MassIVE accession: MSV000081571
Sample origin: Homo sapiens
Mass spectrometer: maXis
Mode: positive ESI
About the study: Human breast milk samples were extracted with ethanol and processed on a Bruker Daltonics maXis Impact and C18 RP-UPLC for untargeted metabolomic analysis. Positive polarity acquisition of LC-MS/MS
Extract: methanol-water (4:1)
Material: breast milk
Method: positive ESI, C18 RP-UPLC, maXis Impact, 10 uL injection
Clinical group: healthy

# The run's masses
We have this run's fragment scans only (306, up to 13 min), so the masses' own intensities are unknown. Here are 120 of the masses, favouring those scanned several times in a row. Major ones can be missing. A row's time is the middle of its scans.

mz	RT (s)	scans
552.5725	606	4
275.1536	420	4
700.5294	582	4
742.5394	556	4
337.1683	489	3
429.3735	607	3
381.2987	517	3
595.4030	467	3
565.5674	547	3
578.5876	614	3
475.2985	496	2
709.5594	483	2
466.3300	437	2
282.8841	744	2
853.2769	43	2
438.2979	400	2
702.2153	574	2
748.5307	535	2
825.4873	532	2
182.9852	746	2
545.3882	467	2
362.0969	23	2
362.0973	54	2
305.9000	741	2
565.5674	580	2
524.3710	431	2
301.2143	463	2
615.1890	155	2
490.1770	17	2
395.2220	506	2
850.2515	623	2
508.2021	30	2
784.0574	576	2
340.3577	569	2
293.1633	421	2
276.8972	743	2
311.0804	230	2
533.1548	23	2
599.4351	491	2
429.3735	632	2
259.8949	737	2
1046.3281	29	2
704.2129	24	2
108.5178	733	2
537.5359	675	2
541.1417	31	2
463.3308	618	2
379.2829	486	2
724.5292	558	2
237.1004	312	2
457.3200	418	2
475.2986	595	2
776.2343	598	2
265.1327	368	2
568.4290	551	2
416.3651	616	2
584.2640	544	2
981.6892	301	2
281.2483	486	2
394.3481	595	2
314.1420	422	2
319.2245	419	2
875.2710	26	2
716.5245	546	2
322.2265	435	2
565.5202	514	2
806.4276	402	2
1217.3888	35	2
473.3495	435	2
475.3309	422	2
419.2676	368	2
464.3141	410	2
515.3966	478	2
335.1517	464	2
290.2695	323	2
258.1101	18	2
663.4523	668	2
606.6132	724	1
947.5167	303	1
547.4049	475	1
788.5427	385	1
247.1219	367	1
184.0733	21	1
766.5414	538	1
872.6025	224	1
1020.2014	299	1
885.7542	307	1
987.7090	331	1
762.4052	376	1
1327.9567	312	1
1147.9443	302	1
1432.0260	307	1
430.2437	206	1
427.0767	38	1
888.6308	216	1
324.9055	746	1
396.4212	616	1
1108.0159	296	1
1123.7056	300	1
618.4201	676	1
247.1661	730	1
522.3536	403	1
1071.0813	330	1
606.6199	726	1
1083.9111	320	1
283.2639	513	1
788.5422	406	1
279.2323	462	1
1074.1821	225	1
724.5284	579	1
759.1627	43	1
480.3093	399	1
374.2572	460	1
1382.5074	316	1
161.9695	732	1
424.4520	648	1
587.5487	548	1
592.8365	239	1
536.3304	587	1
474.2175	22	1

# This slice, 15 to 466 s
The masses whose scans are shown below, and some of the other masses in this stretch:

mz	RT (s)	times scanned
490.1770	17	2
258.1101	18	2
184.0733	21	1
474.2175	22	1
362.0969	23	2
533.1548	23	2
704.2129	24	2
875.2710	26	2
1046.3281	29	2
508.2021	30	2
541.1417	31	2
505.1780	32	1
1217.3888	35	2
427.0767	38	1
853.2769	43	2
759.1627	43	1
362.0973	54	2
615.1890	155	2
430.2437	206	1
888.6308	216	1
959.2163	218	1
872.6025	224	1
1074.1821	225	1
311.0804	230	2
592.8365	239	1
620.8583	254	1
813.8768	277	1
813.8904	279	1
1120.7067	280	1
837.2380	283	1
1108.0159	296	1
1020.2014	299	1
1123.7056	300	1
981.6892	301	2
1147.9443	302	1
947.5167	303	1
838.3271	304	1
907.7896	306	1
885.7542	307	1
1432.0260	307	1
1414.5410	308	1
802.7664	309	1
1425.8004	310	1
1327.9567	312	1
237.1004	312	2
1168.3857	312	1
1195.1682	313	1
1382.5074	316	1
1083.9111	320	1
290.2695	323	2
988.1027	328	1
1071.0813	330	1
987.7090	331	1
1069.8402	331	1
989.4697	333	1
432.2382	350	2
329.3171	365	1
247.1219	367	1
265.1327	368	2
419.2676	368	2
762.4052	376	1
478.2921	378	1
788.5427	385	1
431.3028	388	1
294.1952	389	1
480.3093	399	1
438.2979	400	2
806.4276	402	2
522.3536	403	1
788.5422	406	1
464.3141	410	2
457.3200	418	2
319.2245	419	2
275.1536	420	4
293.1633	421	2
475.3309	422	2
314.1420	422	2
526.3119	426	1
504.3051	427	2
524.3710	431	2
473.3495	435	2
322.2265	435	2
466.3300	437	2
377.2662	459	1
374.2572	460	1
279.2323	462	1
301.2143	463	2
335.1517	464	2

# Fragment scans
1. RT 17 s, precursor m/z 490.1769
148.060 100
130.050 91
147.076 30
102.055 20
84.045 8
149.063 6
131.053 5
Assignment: Probably not a sample metabolite as such: magnesium adduct ion, MgC17H30N4O11+. Confidence 0.56.

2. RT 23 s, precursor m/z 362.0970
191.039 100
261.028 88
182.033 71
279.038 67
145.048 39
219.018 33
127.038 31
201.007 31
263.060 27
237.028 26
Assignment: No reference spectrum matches. No confident formula. Precursor loses C6H12O6 to 182.033.

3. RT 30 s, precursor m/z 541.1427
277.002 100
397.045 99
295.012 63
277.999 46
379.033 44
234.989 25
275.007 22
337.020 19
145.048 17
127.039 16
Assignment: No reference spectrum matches. No confident formula.

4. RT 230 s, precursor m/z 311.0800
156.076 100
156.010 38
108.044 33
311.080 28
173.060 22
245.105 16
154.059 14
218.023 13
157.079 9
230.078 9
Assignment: [M+H]+ of C12H14N4O4S, probably Sulfadimethoxine, COc1cc(NS(=O)(=O)c2ccc(N)cc2)nc(OC)n1. Confidence 0.76. Likely class: Benzene and substituted derivatives.
Candidates for C12H14N4O4S [M+H]+, with the chance of each:
  Sulfadimethoxine, COc1cc(NS(=O)(=O)c2ccc(N)cc2)nc(OC)n1 (0.76)
  sulphamoprine, COc1cc(OC)nc(NS(=O)(=O)c2ccc(N)cc2)n1 (0.09)
  Sulfadoxine, COc1ncnc(NS(=O)(=O)c2ccc(N)cc2)c1OC (0.05)
  none of these (0.10)
Peak formulas, by exact mass:
  108.044 = C6H6NO+
  156.010 = C4H4N4OS+•
  156.076 = C6H10N3O2+ from *Nc1cc(OC)nc(OC)n1
  218.023 = C6H8N3O4S+ from *S(=O)(=O)Nc1cc(OC)nc(OC)n1
  245.105 = C12H13N4O2+ (loss of H2O2S)
  311.080 = precursor

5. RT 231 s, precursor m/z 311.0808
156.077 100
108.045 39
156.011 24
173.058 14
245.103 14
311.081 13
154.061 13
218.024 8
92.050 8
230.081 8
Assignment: [M+H]+ of C12H14N4O4S, probably Sulfadimethoxine, COc1cc(NS(=O)(=O)c2ccc(N)cc2)nc(OC)n1. Confidence 0.78. Likely class: Benzene and substituted derivatives.
Candidates for C12H14N4O4S [M+H]+, with the chance of each:
  Sulfadimethoxine, COc1cc(NS(=O)(=O)c2ccc(N)cc2)nc(OC)n1 (0.78)
  sulphamoprine, COc1cc(OC)nc(NS(=O)(=O)c2ccc(N)cc2)n1 (0.09)
  Sulfadoxine, COc1ncnc(NS(=O)(=O)c2ccc(N)cc2)c1OC (0.05)
  none of these (0.08)
Peak formulas, by exact mass:
  92.050 = C6H6N+ from *c1ccc(N)cc1
  108.045 = C6H6NO+
  154.061 = C6H8N3O2+ from *Nc1cc(OC)nc(OC)n1
  156.011 = C6H6NO2S+ from *S(=O)(=O)c1ccc(N)cc1
  156.077 = C6H10N3O2+ from *Nc1cc(OC)nc(OC)n1
  173.058 = C9H7N3O+•
  218.024 = C6H8N3O4S+ from *S(=O)(=O)Nc1cc(OC)nc(OC)n1
  245.103 = C12H13N4O2+ (loss of H2O2S)
  311.081 = precursor

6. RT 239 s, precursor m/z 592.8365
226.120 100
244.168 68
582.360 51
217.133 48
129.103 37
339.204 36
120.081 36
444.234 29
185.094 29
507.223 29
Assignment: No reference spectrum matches. No confident formula. Small ions: 129.103 C6H13N2O+, 120.081 C8H10N+. Often a marker: 120.081 (phenylalanine immonium); isomers are possible.

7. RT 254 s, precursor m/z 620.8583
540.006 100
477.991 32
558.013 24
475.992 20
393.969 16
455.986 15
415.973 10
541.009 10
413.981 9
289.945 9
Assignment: Reads as inorganic or metal-containing ion. Confidence 0.80.

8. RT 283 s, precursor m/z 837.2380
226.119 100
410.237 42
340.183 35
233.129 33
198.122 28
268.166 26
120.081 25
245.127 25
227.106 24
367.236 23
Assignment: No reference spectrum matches. No confident formula. Small ions: 120.081 C8H10N+. Often a marker: 120.081 (phenylalanine immonium); isomers are possible.

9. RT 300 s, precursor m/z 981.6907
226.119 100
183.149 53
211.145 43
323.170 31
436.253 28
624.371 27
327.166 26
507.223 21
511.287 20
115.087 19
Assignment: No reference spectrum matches. No confident formula. Small ions: 115.087 C5H11N2O+.

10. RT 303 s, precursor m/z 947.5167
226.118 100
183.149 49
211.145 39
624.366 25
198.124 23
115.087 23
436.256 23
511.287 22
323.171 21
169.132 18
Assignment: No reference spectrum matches. No confident formula. Small ions: 115.087 C5H11N2O+.

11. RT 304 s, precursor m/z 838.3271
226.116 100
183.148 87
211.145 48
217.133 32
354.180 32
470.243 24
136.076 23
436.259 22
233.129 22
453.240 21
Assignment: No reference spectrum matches. No confident formula.

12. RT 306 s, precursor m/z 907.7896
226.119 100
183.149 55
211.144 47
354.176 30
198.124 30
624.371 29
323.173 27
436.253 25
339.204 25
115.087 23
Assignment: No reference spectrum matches. No confident formula. Small ions: 115.087 C5H11N2O+.

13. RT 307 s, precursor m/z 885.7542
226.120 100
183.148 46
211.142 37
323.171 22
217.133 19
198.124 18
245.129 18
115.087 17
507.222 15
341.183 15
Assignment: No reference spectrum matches. No confident formula. Small ions: 115.087 C5H11N2O+.

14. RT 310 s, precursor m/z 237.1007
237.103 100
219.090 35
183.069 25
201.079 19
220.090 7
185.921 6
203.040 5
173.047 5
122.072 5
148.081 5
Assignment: Best ion formula, uncertain: C15H13N2O+. A better scan would help confirm this.

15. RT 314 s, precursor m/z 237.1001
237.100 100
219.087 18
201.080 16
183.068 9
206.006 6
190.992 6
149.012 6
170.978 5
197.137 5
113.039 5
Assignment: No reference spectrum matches. No confident formula. Precursor loses 2 H2O to 201.080, 3 H2O to 183.068. Small ions: 113.039 C9H5+.

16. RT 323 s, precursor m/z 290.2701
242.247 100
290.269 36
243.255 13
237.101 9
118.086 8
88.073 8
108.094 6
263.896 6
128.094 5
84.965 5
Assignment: Best ion formula, uncertain: C16H36NO3+. A better scan would help confirm this. Confidence 0.88.
Peak formulas, by exact mass:
  118.086 = C5H12NO2+
  242.247 = C15H32NO+ (loss of CH4O2)
  290.269 = precursor

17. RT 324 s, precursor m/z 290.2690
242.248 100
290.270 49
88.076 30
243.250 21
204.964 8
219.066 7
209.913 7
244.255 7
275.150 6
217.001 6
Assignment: Best ion formula, uncertain: C16H36NO3+. Confidence 0.84.
Peak formulas, by exact mass:
  88.076 = C4H10NO+
  242.248 = C15H32NO+ (loss of CH4O2)
  290.270 = precursor

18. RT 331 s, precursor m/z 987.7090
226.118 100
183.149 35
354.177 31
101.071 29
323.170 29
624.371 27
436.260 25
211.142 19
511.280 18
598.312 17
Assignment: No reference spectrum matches. No confident formula. Small ions: 101.071 C4H9N2O+.

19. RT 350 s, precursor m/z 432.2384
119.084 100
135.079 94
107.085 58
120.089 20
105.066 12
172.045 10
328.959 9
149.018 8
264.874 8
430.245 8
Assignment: Best ion formula, uncertain: C24H34NO6+.

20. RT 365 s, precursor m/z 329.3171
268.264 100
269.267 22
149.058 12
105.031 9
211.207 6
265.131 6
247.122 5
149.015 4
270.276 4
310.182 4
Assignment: Tentatively N,N-dimethyl-3-(tetradecanoylamino)propan-1-amine oxide, CCCCCCCCCCCCCC(=O)NCCC[N+](C)(C)[O-] or a related isomer (C19H40N2O2, [M+H]+). A better scan would help confirm this. Confidence 0.59.
Peak formulas, by exact mass:
  211.207 = C14H27O+
  268.264 = C17H34NO+ (loss of C2H7NO)

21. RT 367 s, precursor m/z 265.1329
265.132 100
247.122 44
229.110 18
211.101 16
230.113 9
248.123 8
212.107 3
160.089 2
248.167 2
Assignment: Best ion formula, uncertain: C17H17N2O+. A better scan would help confirm this.

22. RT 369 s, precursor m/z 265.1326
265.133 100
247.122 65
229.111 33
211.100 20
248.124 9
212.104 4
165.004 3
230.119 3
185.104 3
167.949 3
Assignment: Best ion formula, uncertain: C17H17N2O+. A better scan would help confirm this.

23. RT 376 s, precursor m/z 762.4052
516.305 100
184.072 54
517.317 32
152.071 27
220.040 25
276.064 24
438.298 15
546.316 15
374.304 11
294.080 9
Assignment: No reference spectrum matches. No confident formula. Precursor loses C12H20O10 to 438.298. Small ions: 152.071 C8H10NO2+.

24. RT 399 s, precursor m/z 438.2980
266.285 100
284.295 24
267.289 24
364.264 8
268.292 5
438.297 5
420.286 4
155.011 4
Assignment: Likely the lipid LPE O-16:1 (C21H44NO6P, [M+H]+). A better scan would help confirm this. Confidence 0.71.
Peak formulas, by exact mass:
  155.011 = C3H8O5P+
  266.285 = C18H36N+
  284.295 = C18H38NO+
  420.286 = C21H43NO5P+ (loss of H2O)
  438.297 = precursor

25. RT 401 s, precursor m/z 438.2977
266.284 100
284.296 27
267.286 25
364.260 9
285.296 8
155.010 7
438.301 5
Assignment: Likely the lipid LPE O-16:1 (C21H44NO6P, [M+H]+). A better scan would help confirm this. Confidence 0.71.
Peak formulas, by exact mass:
  266.284 = C18H36N+
  284.296 = C18H38NO+
  364.260 = C18H39NO4P+ (loss of C3H6O2)
  438.301 = precursor

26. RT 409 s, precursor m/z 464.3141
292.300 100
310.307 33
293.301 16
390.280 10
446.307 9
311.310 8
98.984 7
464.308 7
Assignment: Likely the lipid LPE O-18:2 (C23H46NO6P, [M+H]+). A better scan would help confirm this. Confidence 0.71.
Peak formulas, by exact mass:
  98.984 = H4O4P+
  292.300 = C20H38N+

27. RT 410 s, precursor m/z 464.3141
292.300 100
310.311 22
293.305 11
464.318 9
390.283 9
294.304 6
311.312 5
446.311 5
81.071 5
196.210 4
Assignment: Likely the lipid LPE O-18:2 (C23H46NO6P, [M+H]+). A better scan would help confirm this. Confidence 0.71.
Peak formulas, by exact mass:
  81.071 = C6H9+
  292.300 = C20H38N+
  310.311 = C20H40NO+
  464.318 = precursor

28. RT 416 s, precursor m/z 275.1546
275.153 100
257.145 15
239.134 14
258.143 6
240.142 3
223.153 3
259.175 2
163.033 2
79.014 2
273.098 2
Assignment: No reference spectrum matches. No confident formula. Precursor loses H2O to 257.145, 2 H2O to 239.134.

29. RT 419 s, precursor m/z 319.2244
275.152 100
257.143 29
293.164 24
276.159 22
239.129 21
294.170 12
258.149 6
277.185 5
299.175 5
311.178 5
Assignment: Composition C18H32NaO3+; not identified further. This ion alone may not settle the call. Much of the strong signal is not assigned to this ion.

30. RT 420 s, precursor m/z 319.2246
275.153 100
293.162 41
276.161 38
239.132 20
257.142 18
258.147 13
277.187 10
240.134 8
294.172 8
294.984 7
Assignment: Composition C18H32NaO3+; not identified further. This ion alone may not settle the call. Much of the strong signal is not assigned to this ion.

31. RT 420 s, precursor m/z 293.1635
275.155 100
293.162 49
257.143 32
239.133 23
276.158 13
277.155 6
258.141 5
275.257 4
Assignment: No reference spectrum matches. No confident formula. Precursor loses 2 H2O to 257.143, 3 H2O to 239.133.

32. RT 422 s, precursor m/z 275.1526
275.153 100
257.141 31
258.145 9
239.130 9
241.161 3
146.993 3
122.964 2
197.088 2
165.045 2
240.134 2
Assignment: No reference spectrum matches. No confident formula. Precursor loses H2O to 257.141.

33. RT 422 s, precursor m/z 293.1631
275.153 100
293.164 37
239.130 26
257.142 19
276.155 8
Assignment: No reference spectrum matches. No confident formula. Precursor loses H2O to 275.153, 2 H2O to 257.142.

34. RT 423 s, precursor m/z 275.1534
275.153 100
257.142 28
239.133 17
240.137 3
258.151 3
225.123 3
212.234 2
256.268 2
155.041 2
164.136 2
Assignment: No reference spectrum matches. No confident formula. Precursor loses H2O to 257.142, 2 H2O to 239.133.

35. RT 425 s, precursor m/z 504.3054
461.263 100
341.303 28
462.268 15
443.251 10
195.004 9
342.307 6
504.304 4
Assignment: Likely the lipid LPE 18:0 (C23H48NO7P, [M+Na]+). A better scan would help confirm this. Confidence 0.71.
Peak formulas, by exact mass:
  461.263 = C21H43NaO7P+ (loss of C2H5N)
  504.304 = precursor

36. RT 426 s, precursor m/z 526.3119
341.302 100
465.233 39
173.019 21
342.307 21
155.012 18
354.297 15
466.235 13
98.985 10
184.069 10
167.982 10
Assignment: Composition C24H49NO9P+; not identified further.

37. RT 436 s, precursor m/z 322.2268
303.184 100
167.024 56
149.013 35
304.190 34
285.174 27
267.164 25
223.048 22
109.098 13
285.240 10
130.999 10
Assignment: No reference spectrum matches. No confident formula.

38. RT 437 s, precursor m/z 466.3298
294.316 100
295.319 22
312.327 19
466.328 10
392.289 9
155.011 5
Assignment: Likely the lipid LPE O-18:1 (C23H48NO6P, [M+H]+). A better scan would help confirm this. Confidence 0.71.
Peak formulas, by exact mass:
  155.011 = C3H8O5P+
  294.316 = C20H40N+
  312.327 = C20H42NO+
  466.328 = precursor

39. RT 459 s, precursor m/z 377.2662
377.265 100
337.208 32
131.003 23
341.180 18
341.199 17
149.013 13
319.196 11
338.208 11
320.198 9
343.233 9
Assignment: Best ion formula, uncertain: C21H38NaO4+. This ion alone may not settle the call. Much of the strong signal is not assigned to this ion.

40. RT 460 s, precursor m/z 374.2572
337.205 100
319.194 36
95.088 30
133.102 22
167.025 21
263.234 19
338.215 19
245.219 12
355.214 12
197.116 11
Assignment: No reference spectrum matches. No confident formula. Small ions: 133.102 C10H13+.

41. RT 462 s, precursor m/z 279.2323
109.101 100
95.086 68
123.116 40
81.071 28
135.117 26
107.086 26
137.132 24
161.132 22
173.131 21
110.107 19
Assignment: Composition C18H31O2+; not identified further. A better scan would help confirm this. Confidence 0.98.
Peak formulas, by exact mass:
  95.086 = C7H11+
  107.086 = C8H11+
  109.101 = C8H13+
  135.117 = C10H15+
  137.132 = C10H17+
  161.132 = C12H17+

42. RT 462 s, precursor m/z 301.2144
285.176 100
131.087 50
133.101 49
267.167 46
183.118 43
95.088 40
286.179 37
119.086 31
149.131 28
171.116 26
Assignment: Best ion formula, uncertain: C18H30NaO2+. A better scan would help confirm this. Much of the strong signal is not assigned to this ion.

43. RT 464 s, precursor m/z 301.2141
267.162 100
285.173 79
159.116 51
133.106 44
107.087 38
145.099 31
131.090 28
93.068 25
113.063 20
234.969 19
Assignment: Best ion formula, uncertain: C18H30NaO2+. A better scan would help confirm this. Much of the strong signal is not assigned to this ion.

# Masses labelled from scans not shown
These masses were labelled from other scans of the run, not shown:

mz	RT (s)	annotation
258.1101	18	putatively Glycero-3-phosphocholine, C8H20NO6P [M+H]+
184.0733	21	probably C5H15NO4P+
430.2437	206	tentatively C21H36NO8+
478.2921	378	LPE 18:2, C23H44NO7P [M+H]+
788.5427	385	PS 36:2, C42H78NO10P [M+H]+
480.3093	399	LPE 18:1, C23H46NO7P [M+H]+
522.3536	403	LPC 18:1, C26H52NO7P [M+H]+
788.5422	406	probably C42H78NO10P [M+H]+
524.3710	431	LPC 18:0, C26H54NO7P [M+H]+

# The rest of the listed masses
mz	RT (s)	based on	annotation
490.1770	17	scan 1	probably a magnesium adduct ion
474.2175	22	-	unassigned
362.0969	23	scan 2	unassigned
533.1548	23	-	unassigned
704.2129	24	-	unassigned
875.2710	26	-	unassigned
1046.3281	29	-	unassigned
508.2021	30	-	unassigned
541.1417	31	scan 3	unassigned
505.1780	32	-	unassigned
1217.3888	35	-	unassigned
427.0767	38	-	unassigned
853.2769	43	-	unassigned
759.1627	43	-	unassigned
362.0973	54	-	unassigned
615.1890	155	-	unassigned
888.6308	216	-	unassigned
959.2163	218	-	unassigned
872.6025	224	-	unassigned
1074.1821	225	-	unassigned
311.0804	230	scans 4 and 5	likely Sulfadimethoxine, C12H14N4O4S [M+H]+, often an added standard
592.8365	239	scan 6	unassigned
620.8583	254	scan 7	probably an inorganic or metal-containing ion
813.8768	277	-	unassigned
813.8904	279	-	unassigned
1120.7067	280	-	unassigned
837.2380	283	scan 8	unassigned
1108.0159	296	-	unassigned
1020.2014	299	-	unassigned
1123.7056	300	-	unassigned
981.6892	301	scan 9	unassigned
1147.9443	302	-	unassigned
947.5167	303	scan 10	unassigned
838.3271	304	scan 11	unassigned
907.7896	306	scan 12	unassigned
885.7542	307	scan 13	unassigned
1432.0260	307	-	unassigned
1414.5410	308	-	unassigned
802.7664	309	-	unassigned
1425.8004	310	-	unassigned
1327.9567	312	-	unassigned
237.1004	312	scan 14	tentatively C15H13N2O+
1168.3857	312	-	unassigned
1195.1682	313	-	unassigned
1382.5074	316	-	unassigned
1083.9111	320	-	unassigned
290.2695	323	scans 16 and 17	tentatively C16H36NO3+
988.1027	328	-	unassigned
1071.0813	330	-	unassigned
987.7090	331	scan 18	unassigned
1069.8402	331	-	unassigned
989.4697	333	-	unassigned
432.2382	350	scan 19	tentatively C24H34NO6+
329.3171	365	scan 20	tentatively N,N-dimethyl-3-(tetradecanoylamino)propan-1-amine oxide or an isomer, C19H40N2O2 [M+H]+, usually a lab contaminant
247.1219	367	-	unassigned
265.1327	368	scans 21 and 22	tentatively C17H17N2O+
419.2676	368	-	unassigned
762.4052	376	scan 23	unassigned
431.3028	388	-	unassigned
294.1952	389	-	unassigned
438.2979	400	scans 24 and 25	likely LPE O-16:1, C21H44NO6P [M+H]+
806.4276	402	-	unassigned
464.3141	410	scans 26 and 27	likely LPE O-18:2, C23H46NO6P [M+H]+
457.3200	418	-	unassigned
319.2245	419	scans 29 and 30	probably C18H32NaO3+ (the spectrum may be mixed)
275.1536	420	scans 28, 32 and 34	unassigned
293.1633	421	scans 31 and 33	unassigned
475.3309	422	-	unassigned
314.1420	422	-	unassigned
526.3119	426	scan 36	probably C24H49NO9P+
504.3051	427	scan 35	likely LPE 18:0, C23H48NO7P [M+Na]+
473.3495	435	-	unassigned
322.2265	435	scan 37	unassigned
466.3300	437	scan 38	likely LPE O-18:1, C23H48NO6P [M+H]+
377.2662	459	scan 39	tentatively C21H38NaO4+ (the spectrum may be mixed)
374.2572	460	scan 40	unassigned
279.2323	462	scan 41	probably C18H31O2+
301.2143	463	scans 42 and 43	tentatively C18H30NaO2+ (the spectrum may be mixed)
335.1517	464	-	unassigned